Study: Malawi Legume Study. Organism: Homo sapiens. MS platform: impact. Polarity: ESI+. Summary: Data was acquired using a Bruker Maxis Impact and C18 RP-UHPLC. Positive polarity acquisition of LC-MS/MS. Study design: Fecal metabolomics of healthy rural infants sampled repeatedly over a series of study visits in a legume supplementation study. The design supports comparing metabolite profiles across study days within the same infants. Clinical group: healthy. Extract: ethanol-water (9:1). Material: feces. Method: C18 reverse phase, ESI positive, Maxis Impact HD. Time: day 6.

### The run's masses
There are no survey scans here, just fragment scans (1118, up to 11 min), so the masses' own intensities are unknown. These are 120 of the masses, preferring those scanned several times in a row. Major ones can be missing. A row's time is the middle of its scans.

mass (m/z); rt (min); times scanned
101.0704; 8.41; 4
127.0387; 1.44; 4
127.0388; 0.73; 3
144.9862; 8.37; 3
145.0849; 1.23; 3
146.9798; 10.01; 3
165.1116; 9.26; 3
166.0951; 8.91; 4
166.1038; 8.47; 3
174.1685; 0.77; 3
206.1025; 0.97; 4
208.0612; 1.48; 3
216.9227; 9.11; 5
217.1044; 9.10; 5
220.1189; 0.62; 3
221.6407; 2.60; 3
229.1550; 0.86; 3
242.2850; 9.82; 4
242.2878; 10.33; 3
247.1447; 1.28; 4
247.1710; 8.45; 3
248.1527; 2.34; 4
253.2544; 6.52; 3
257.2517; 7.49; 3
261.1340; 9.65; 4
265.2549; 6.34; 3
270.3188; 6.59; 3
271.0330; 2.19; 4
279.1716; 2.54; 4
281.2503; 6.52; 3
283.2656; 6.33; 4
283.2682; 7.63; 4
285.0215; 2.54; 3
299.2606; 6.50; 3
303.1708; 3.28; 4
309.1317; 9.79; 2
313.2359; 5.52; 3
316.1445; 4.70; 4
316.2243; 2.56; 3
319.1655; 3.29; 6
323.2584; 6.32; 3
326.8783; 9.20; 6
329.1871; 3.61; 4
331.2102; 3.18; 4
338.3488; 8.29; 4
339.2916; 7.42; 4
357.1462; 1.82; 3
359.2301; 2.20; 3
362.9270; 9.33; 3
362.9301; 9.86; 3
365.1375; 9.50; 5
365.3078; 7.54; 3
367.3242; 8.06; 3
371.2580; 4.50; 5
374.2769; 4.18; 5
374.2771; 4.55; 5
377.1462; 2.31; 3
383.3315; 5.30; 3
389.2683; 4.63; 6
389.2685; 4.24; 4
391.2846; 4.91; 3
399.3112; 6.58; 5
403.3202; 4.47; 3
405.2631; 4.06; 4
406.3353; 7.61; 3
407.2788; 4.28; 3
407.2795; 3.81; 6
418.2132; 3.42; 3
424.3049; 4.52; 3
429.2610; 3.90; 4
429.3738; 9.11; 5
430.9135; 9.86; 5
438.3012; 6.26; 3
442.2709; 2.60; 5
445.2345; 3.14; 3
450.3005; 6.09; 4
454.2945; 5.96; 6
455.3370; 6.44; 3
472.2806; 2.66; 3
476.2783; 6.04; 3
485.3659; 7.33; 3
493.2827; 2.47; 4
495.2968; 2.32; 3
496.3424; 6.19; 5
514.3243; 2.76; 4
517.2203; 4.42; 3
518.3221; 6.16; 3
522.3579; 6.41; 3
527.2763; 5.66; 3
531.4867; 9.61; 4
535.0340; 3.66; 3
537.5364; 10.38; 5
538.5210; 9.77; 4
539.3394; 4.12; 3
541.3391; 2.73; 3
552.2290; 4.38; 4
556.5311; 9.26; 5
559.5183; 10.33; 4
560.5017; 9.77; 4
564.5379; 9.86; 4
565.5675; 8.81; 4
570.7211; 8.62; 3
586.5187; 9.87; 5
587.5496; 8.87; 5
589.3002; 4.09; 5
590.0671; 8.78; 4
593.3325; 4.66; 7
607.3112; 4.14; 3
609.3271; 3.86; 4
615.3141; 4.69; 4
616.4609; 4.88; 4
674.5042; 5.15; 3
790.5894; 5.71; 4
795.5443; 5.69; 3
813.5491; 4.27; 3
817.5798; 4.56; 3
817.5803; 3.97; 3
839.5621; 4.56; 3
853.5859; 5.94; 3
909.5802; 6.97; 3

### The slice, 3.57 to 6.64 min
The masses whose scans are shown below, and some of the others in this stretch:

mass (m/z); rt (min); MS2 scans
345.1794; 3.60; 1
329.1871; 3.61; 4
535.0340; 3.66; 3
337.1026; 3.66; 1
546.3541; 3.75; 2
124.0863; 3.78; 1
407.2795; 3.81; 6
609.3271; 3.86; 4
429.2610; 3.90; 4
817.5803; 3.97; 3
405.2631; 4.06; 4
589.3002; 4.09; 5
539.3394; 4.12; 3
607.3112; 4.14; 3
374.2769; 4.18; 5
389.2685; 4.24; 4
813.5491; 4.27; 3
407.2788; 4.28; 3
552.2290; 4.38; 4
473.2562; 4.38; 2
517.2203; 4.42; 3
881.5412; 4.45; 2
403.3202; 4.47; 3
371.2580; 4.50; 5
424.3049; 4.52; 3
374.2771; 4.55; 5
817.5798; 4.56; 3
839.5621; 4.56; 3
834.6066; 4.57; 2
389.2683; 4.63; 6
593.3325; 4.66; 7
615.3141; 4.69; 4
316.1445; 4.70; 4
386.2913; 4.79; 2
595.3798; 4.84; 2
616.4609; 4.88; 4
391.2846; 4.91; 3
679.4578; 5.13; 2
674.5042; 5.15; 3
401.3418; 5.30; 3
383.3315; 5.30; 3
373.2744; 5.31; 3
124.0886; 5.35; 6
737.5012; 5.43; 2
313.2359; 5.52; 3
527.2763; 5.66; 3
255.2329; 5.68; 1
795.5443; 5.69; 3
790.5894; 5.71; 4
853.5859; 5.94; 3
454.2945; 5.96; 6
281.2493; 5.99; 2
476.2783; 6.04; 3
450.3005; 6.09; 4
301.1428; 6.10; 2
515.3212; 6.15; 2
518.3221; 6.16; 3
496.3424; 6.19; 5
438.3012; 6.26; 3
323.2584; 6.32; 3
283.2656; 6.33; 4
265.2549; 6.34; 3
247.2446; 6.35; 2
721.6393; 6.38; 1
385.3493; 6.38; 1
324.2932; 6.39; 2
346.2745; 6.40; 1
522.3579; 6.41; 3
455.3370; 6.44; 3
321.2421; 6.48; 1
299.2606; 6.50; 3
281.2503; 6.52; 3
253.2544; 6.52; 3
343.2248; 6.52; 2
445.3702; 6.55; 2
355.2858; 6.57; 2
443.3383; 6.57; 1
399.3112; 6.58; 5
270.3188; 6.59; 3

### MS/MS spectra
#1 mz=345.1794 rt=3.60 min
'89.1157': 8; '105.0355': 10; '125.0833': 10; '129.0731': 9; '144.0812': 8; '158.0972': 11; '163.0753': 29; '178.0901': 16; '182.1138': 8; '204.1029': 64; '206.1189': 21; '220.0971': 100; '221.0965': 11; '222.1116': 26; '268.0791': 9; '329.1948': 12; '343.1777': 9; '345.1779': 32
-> Best ion formula, uncertain: C19H25N2O4+. Estimated probability 0.76.
Fragment ions:
- 345.1779 = C19H25N2O4+ precursor
- 222.1116 = C12H16NO3+
- 221.0965 = C16H13O+
- 220.0971 = C12H14NO3+
- 206.1189 = C12H16NO2+
- 204.1029 = C12H14NO2+
- 163.0753 = C10H11O2+
- 158.0972 = C11H12N+
- 144.0812 = C10H10N+

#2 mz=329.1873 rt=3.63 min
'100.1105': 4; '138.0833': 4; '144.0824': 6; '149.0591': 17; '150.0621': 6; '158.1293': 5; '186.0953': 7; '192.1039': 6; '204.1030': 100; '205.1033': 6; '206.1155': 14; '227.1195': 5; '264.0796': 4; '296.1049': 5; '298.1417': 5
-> Best ion formula, uncertain: C19H25N2O3+. This scan alone may not settle the call. Estimated probability 0.74.
Fragment ions:
- 298.1417 = C18H20NO3+ (loss of CH5N)
- 227.1195 = C14H15N2O+
- 206.1155 = C12H16NO2+
- 205.1033 = C16H13+
- 204.1030 = C12H14NO2+
- 192.1039 = C11H14NO2+
- 149.0591 = C9H9O2+
- 144.0824 = C10H10N+
- 100.1105 = C6H14N+

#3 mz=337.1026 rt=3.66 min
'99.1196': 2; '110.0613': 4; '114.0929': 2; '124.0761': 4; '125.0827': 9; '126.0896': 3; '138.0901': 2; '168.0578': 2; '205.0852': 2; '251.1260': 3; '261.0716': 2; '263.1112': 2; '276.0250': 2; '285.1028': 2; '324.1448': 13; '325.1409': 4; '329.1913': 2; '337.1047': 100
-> The ion is C18H18NaO5+. Another ion of the same compound would help confirm this.

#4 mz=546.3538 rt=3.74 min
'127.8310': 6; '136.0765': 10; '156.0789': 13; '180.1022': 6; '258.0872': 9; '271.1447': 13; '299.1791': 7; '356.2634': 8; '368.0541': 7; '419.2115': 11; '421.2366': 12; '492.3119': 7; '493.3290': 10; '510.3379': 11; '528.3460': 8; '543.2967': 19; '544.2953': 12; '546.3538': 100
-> The ion is C30H48N3O6+. This scan alone may not settle the call. Estimated probability 0.96.
Fragment ions:
- 546.3538 = C30H48N3O6+ precursor
- 528.3460 = C30H46N3O5+ (loss of H2O)
- 510.3379 = C30H44N3O4+ (loss of 2 H2O)
- 493.3290 = C27H45N2O6+ (loss of C3H3N)
- 492.3119 = C26H42N3O6+ (loss of C4H6)
- 271.1447 = C16H19N2O2+
- 258.0872 = C13H12N3O3+
- 180.1022 = C10H14NO2+
- 136.0765 = C8H10NO+

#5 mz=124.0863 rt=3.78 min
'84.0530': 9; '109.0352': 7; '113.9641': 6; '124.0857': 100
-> Best ion formula, uncertain: C6H10N3+. This scan alone may not settle the call.

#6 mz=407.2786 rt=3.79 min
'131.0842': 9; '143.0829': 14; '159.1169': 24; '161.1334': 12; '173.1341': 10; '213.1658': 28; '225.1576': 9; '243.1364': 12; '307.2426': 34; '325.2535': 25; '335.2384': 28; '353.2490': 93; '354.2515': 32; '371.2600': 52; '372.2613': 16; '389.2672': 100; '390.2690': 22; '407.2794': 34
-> [M+H]+ of C24H38O5; best candidate, uncertain: 3-alpha-7-beta-12-keto, CC(CCC(=O)O)C1CCC2C3C(O)CC4CC(O)CCC4(C)C3CC(=O)C12C. Estimated probability 0.55. Class: Steroids and steroid derivatives.
Fragment ions:
- 407.2794 = C24H39O5+ precursor
- 389.2672 = C24H37O4+ (loss of H2O)
- 371.2600 = C24H35O3+ (loss of 2 H2O)
- 353.2490 = C24H33O2+ (loss of 3 H2O)
- 335.2384 = C24H31O+
- 325.2535 = C23H33O+
- 307.2426 = C23H31+
- 213.1658 = C16H21+
- 173.1341 = C13H17+
- 161.1334 = C12H17+
- 159.1169 = C12H15+
- 131.0842 = C10H11+
Chance of each structure for C24H38O5 [M+H]+:
- 3-alpha-7-beta-12-keto, CC(CCC(=O)O)C1CCC2C3C(O)CC4CC(O)CCC4(C)C3CC(=O)C12C 55%
- 3alpha,12beta-Dihydroxy-11-oxo-5beta-cholan-24-oic Acid, CC(CCC(=O)O)C1CCC2C3CCC4CC(O)CCC4(C)C3C(=O)C(O)C12C 5%
- CC(CCC(=O)O)C1CC(=O)C2C3CCC4CC(O)CCC4(C)C3CC(O)C12C 4%
- other 36%

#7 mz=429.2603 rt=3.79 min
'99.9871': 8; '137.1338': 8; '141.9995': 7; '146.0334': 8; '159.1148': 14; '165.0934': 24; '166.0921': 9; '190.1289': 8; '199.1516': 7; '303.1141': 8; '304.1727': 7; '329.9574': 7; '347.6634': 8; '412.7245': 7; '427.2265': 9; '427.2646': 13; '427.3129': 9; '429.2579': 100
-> The ion is C24H38NaO5+. Another ion of the same compound would help confirm this.

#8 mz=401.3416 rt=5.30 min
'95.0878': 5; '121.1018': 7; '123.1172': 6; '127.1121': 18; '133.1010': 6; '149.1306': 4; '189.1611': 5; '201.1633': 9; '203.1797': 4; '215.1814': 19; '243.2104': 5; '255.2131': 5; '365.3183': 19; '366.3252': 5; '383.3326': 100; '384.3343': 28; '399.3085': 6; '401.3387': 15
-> The ion is C27H45O2+. Estimated probability 0.97.
Fragment ions:
- 401.3387 = C27H45O2+ precursor
- 383.3326 = C27H43O+ (loss of H2O)
- 365.3183 = C27H41+ (loss of 2 H2O)
- 255.2131 = C19H27+
- 243.2104 = C18H27+
- 215.1814 = C16H23+
- 203.1797 = C15H23+
- 201.1633 = C15H21+
- 133.1010 = C10H13+
- 127.1121 = C8H15O+
- 123.1172 = C9H15+
- 121.1018 = C9H13+
Chance of each structure:
- 24-oxocholesterol (LMST01010133), CC(C)C(=O)CCC(C)C1CCC2C3CC=C4CC(O)CCC4(C)C3CCC12C as [M+H]+ 17%
- CC(C)C(=O)CCC(C)C1CCC2C3CCC4CC(O)CCC4(C)C3CC(O)C12C as [M+H-H2O]+ 4%
- CC(C)C(=O)CCC(C)C1CCC2C3C(O)CC4=CCCCC4(C)C3CCC12C as [M+H]+ 3%
- other 76%

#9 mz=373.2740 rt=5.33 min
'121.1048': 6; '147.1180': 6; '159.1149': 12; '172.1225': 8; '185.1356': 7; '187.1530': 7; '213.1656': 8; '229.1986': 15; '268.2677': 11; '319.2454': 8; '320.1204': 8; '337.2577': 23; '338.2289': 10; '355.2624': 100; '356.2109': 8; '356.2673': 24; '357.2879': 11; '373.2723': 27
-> The ion is C24H37O3+. Estimated probability 0.98.
Fragment ions:
- 373.2723 = C24H37O3+ precursor
- 355.2624 = C24H35O2+ (loss of H2O)
- 319.2454 = C24H31+ (loss of 3 H2O)
- 213.1656 = C16H21+
- 147.1180 = C11H15+

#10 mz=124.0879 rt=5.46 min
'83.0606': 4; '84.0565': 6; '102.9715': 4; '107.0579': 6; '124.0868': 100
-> The ion is C6H10N3+. Estimated probability 0.92.
Fragment ions:
- 124.0868 = C6H10N3+ precursor
- 84.0565 = C3H6N3+ (loss of C3H4)
- 83.0606 = C4H7N2+ (loss of C2H3N)

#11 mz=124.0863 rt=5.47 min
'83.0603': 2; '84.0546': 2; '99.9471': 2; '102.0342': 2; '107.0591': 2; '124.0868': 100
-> The ion is C6H10N3+. Estimated probability 0.95.
Fragment ions:
- 124.0868 = C6H10N3+ precursor
- 107.0591 = C6H7N2+ (loss of NH3)
- 84.0546 = C3H6N3+ (loss of C3H4)
- 83.0603 = C4H7N2+ (loss of C2H3N)

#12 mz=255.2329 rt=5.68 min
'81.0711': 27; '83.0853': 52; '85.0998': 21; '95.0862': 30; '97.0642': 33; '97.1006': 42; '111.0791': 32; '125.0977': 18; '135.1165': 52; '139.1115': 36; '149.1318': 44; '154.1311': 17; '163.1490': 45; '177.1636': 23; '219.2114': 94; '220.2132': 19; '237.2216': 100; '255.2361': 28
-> The ion is C16H31O2+. Estimated probability 1.00.
Fragment ions:
- 237.2216 = C16H29O+ (loss of H2O)
- 219.2114 = C16H27+ (loss of 2 H2O)
- 177.1636 = C13H21+
- 139.1115 = C9H15O+
- 135.1165 = C10H15+
- 125.0977 = C8H13O+
- 111.0791 = C7H11O+
- 97.1006 = C7H13+
- 97.0642 = C6H9O+
- 95.0862 = C7H11+
- 85.0998 = C6H13+
- 83.0853 = C6H11+
- 81.0711 = C6H9+

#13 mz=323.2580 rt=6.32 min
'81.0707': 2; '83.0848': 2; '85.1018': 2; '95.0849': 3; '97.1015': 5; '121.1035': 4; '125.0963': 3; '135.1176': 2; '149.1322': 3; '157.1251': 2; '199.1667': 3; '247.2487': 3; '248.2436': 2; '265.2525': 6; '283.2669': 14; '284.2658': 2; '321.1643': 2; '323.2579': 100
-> Best ion formula, uncertain: C18H36NaO3+.

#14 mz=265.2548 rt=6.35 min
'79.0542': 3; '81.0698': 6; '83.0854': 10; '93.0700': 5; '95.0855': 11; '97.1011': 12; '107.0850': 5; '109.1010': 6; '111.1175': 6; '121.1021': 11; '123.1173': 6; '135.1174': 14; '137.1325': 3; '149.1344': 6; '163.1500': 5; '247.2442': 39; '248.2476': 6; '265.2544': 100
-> The ion is C18H33O+. Estimated probability 1.00. Class: Fatty Acyls.
Fragment ions:
- 265.2544 = C18H33O+ precursor
- 247.2442 = C18H31+ (loss of H2O)
- 163.1500 = C12H19+
- 149.1344 = C11H17+
- 137.1325 = C10H17+
- 135.1174 = C10H15+
- 123.1173 = C9H15+
- 121.1021 = C9H13+
- 111.1175 = C8H15+
- 109.1010 = C8H13+
- 107.0850 = C8H11+
- 97.1011 = C7H13+
- 95.0855 = C7H11+
- 93.0700 = C7H9+
- 83.0854 = C6H11+
- 81.0698 = C6H9+
- 79.0542 = C6H7+

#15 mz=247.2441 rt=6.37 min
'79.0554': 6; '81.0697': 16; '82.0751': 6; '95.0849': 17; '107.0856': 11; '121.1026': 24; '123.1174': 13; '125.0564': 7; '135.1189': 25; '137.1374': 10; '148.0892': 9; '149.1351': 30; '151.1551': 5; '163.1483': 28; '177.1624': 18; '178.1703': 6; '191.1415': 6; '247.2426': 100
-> Best ion formula, uncertain: C18H31+. This scan alone may not settle the call. Estimated probability 0.81.
Fragment ions:
- 247.2426 = C18H31+ precursor
- 177.1624 = C13H21+ (loss of C5H10)
- 163.1483 = C12H19+ (loss of C6H12)
- 123.1174 = C9H15+
- 121.1026 = C9H13+
- 107.0856 = C8H11+
- 95.0849 = C7H11+
- 81.0697 = C6H9+
- 79.0554 = C6H7+

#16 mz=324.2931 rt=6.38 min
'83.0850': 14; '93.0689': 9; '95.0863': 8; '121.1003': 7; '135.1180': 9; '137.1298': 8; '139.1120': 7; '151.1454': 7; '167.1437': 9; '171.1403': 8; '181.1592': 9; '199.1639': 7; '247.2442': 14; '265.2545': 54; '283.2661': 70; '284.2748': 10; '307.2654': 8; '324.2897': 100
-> Best ion formula, uncertain: C20H38NO2+. This scan alone may not settle the call. Estimated probability 0.88.
Fragment ions:
- 324.2897 = C20H38NO2+ precursor
- 307.2654 = C20H35O2+ (loss of NH3)
- 283.2661 = C18H35O2+ (loss of C2H3N)
- 265.2545 = C18H33O+ (loss of C2H5NO)
- 247.2442 = C18H31+ (loss of C2H7NO2)
- 181.1592 = C12H21O+
- 167.1437 = C11H19O+
- 139.1120 = C9H15O+
- 135.1180 = C10H15+
- 121.1003 = C9H13+
- 95.0863 = C7H11+
- 93.0689 = C7H9+
- 83.0850 = C6H11+

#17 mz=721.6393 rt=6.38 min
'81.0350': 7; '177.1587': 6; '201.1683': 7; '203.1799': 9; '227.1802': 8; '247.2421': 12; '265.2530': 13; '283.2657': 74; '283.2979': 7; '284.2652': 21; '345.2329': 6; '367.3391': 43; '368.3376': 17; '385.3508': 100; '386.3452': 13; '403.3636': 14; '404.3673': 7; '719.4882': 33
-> Best ion formula, uncertain: C45H85O6+. This scan alone may not settle the call. Estimated probability 0.79.
Fragment ions:
- 385.3508 = C27H45O+
- 367.3391 = C27H43+
- 283.2979 = C19H39O+
- 283.2657 = C18H35O2+
- 265.2530 = C18H33O+
- 247.2421 = C18H31+
- 227.1802 = C17H23+
- 203.1799 = C15H23+
- 81.0350 = C5H5O+

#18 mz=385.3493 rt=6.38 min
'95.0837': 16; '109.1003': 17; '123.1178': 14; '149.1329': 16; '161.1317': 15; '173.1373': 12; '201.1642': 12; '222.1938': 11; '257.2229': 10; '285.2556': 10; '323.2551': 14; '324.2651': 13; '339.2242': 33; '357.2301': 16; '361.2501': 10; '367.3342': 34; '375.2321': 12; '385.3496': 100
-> Best ion formula, uncertain: C27H45O+. This scan alone may not settle the call.

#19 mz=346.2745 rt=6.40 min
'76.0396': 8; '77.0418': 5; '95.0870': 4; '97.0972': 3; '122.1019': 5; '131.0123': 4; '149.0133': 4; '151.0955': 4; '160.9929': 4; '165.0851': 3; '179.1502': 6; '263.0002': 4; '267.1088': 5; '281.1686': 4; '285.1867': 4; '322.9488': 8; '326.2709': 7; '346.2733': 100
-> Best ion formula, uncertain: C22H36NO2+. This scan alone may not settle the call.

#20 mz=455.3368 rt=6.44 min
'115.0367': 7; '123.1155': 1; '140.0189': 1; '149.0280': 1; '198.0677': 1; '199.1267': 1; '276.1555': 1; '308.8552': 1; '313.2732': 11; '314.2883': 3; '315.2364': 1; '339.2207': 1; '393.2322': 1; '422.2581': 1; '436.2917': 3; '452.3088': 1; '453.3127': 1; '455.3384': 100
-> Best ion formula, uncertain: C24H48NaO6+. This scan alone may not settle the call. Estimated probability 0.72.
Fragment ions:
- 455.3384 = C24H48NaO6+ precursor
- 313.2732 = C19H37O3+
- 115.0367 = C3H8NaO3+

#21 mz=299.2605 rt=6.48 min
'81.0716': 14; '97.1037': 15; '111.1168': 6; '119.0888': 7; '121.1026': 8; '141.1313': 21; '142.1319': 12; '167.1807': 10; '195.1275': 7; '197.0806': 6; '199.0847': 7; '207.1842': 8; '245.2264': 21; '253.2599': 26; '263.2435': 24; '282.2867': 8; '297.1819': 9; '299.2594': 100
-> Best ion formula, uncertain: C18H35O3+. This scan alone may not settle the call.

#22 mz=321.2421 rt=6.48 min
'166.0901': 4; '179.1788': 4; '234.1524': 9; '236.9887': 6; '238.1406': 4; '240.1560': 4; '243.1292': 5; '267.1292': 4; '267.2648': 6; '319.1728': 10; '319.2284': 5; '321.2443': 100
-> The ion is C20H33O3+. This scan alone may not settle the call.

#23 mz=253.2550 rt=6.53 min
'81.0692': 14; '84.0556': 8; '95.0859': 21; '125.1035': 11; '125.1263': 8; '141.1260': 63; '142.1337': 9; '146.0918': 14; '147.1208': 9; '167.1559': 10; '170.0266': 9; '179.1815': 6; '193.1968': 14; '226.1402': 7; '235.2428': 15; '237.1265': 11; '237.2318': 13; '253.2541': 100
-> Best ion formula, uncertain: C17H33O+. This scan alone may not settle the call. Estimated probability 0.82.
Fragment ions:
- 253.2541 = C17H33O+ precursor
- 235.2428 = C17H31+ (loss of H2O)
- 193.1968 = C14H25+ (loss of C3H8O)
- 179.1815 = C13H23+ (loss of C4H10O)
- 141.1260 = C9H17O+
- 95.0859 = C7H11+
- 81.0692 = C6H9+

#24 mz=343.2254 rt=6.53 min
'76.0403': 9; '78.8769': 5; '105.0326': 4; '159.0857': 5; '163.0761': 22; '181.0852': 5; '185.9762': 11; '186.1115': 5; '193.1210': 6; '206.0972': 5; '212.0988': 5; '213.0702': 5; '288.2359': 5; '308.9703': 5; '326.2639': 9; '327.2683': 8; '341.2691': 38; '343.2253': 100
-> Best ion formula, uncertain: C20H32NaO3+. This scan alone may not settle the call.

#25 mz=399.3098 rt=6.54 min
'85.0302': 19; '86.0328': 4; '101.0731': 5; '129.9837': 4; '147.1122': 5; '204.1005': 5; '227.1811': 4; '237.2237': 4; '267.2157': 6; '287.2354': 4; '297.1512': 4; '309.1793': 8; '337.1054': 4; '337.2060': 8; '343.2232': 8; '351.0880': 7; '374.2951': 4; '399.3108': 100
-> Best ion formula, uncertain: C21H44NaO5+. Another ion of the same compound would help confirm this.

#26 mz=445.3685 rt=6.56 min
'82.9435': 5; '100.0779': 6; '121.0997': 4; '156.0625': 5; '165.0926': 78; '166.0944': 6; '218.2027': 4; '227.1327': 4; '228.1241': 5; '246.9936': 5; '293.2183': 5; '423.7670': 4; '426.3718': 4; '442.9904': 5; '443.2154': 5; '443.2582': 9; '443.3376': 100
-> Best ion formula, uncertain: C29H49O3+. This scan alone may not settle the call.

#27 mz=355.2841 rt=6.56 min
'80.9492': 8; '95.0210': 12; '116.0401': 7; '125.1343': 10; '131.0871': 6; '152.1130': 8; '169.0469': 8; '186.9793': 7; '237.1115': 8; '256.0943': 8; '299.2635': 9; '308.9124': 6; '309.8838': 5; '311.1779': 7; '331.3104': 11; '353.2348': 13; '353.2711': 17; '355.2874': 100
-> The ion is C21H39O4+. This scan alone may not settle the call.

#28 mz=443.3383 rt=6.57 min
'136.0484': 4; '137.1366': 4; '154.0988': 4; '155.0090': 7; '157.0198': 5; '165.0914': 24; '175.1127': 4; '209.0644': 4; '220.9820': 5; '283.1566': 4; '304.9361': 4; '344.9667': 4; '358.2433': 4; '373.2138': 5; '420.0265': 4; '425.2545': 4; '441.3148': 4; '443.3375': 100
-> Best ion formula, uncertain: C23H48NaO6+. Another ion of the same compound would help confirm this.

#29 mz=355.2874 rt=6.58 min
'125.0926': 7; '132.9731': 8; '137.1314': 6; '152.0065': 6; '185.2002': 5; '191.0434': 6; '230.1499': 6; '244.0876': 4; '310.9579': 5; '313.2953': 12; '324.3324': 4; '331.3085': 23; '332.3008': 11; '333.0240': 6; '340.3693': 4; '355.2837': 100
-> Best ion formula, uncertain: C21H39O4+. This scan alone may not settle the call.

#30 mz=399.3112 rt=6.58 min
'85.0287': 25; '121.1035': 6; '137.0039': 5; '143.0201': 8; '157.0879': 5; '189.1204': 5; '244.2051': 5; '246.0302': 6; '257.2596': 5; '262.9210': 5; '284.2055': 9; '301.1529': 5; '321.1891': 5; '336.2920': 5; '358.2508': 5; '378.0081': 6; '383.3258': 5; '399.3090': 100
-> Best ion formula, uncertain: C21H44NaO5+. Another ion of the same compound would help confirm this.

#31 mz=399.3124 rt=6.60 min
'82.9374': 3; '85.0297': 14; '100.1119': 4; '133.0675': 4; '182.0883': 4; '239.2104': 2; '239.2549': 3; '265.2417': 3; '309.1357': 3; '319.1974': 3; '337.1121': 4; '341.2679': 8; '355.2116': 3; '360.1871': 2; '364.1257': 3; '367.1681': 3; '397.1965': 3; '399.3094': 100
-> Best ion formula, uncertain: C21H44NaO5+. Another ion of the same compound would help confirm this.

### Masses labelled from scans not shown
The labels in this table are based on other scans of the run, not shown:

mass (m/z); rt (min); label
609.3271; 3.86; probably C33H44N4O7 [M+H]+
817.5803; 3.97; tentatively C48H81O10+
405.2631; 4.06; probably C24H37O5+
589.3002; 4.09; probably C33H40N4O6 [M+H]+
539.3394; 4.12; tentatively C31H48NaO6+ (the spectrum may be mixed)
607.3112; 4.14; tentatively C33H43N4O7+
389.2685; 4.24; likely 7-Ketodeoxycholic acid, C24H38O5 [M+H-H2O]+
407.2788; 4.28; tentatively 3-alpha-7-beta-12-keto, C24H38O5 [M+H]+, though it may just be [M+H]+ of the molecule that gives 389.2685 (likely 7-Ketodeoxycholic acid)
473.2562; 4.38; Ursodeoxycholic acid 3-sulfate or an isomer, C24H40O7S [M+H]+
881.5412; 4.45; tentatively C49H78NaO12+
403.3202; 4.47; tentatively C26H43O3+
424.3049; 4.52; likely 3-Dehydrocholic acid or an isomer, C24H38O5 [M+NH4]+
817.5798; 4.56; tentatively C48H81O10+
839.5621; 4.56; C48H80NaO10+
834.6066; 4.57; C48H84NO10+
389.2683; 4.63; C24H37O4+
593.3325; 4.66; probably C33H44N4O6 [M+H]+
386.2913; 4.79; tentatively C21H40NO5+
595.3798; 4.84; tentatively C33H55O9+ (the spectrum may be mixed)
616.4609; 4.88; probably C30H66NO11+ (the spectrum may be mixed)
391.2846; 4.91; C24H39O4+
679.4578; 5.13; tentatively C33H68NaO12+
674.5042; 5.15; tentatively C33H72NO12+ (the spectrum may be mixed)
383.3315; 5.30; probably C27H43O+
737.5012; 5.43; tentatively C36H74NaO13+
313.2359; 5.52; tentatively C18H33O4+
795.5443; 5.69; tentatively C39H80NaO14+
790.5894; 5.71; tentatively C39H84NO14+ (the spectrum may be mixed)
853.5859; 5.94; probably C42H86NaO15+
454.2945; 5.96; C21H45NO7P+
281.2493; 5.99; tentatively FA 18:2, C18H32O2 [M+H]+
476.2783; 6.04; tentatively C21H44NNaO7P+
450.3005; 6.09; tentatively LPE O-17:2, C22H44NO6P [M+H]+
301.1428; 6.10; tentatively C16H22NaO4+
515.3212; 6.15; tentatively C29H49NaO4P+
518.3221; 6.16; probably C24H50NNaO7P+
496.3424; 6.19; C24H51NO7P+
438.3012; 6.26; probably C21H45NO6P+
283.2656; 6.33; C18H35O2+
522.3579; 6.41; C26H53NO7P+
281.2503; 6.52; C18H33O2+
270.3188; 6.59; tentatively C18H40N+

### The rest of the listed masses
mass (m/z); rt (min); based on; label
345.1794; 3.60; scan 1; tentatively C19H25N2O4+
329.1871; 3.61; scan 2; tentatively C19H25N2O3+
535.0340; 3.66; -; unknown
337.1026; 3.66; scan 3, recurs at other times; probably C18H18NaO5+ (perhaps background, or a peak's tail)
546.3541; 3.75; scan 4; probably C30H48N3O6+
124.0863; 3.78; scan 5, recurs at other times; tentatively C6H10N3+ (perhaps background, or a peak's tail)
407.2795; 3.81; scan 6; tentatively 3-alpha-7-beta-12-keto, C24H38O5 [M+H]+
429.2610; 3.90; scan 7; probably C24H38NaO5+
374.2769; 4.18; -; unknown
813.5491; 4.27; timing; probably [2M+H]+ of the molecule that gives 389.2685 (likely 7-Ketodeoxycholic acid)
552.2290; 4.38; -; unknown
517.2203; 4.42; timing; probably [M+2Na-H]+ of the molecule that gives 473.2562 (Ursodeoxycholic acid 3-sulfate or an isomer)
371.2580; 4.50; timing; probably [M+H-2H2O]+ of the molecule that gives 424.3049 (likely 3-Dehydrocholic acid or an isomer)
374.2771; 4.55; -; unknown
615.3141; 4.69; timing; probably [M+Na]+ of the molecule that gives 593.3325 (C33H44N4O6)
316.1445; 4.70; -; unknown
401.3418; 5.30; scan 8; C27H45O2+
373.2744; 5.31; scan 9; C24H37O3+
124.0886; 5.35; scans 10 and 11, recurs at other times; C6H10N3+ (perhaps background, or a peak's tail)
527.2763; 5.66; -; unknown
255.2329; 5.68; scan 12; C16H31O2+
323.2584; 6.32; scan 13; tentatively C18H36NaO3+
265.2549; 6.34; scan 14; C18H33O+
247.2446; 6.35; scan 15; tentatively C18H31+
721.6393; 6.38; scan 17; tentatively C45H85O6+
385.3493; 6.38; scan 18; tentatively C27H45O+
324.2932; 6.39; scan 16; tentatively C20H38NO2+
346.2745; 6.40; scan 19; tentatively C22H36NO2+
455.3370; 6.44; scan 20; tentatively C24H48NaO6+
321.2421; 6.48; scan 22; probably C20H33O3+
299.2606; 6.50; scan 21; tentatively C18H35O3+
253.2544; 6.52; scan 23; tentatively C17H33O+
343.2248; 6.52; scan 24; tentatively C20H32NaO3+
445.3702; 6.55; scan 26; tentatively C29H49O3+
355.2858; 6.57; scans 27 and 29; probably C21H39O4+
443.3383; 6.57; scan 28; tentatively C23H48NaO6+
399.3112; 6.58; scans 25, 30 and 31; tentatively C21H44NaO5+

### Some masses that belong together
- At 4.24 min, 2 masses probably come from one molecule, likely 7-Ketodeoxycholic acid (C24H38O5): 389.2685 [M+H-H2O]+ and 813.5491 [2M+H]+.
- At 4.38 min, 2 masses probably come from one molecule, Ursodeoxycholic acid 3-sulfate or an isomer (C24H40O7S): 473.2562 [M+H]+ and 517.2203 [M+2Na-H]+.
- At 4.52 min, 2 masses probably come from one molecule, likely 3-Dehydrocholic acid or an isomer (C24H38O5): 424.3049 [M+NH4]+ and 371.2580 [M+H-2H2O]+.
- At 4.66 min, 2 masses probably come from one molecule, C33H44N4O6: 593.3325 [M+H]+ and 615.3141 [M+Na]+.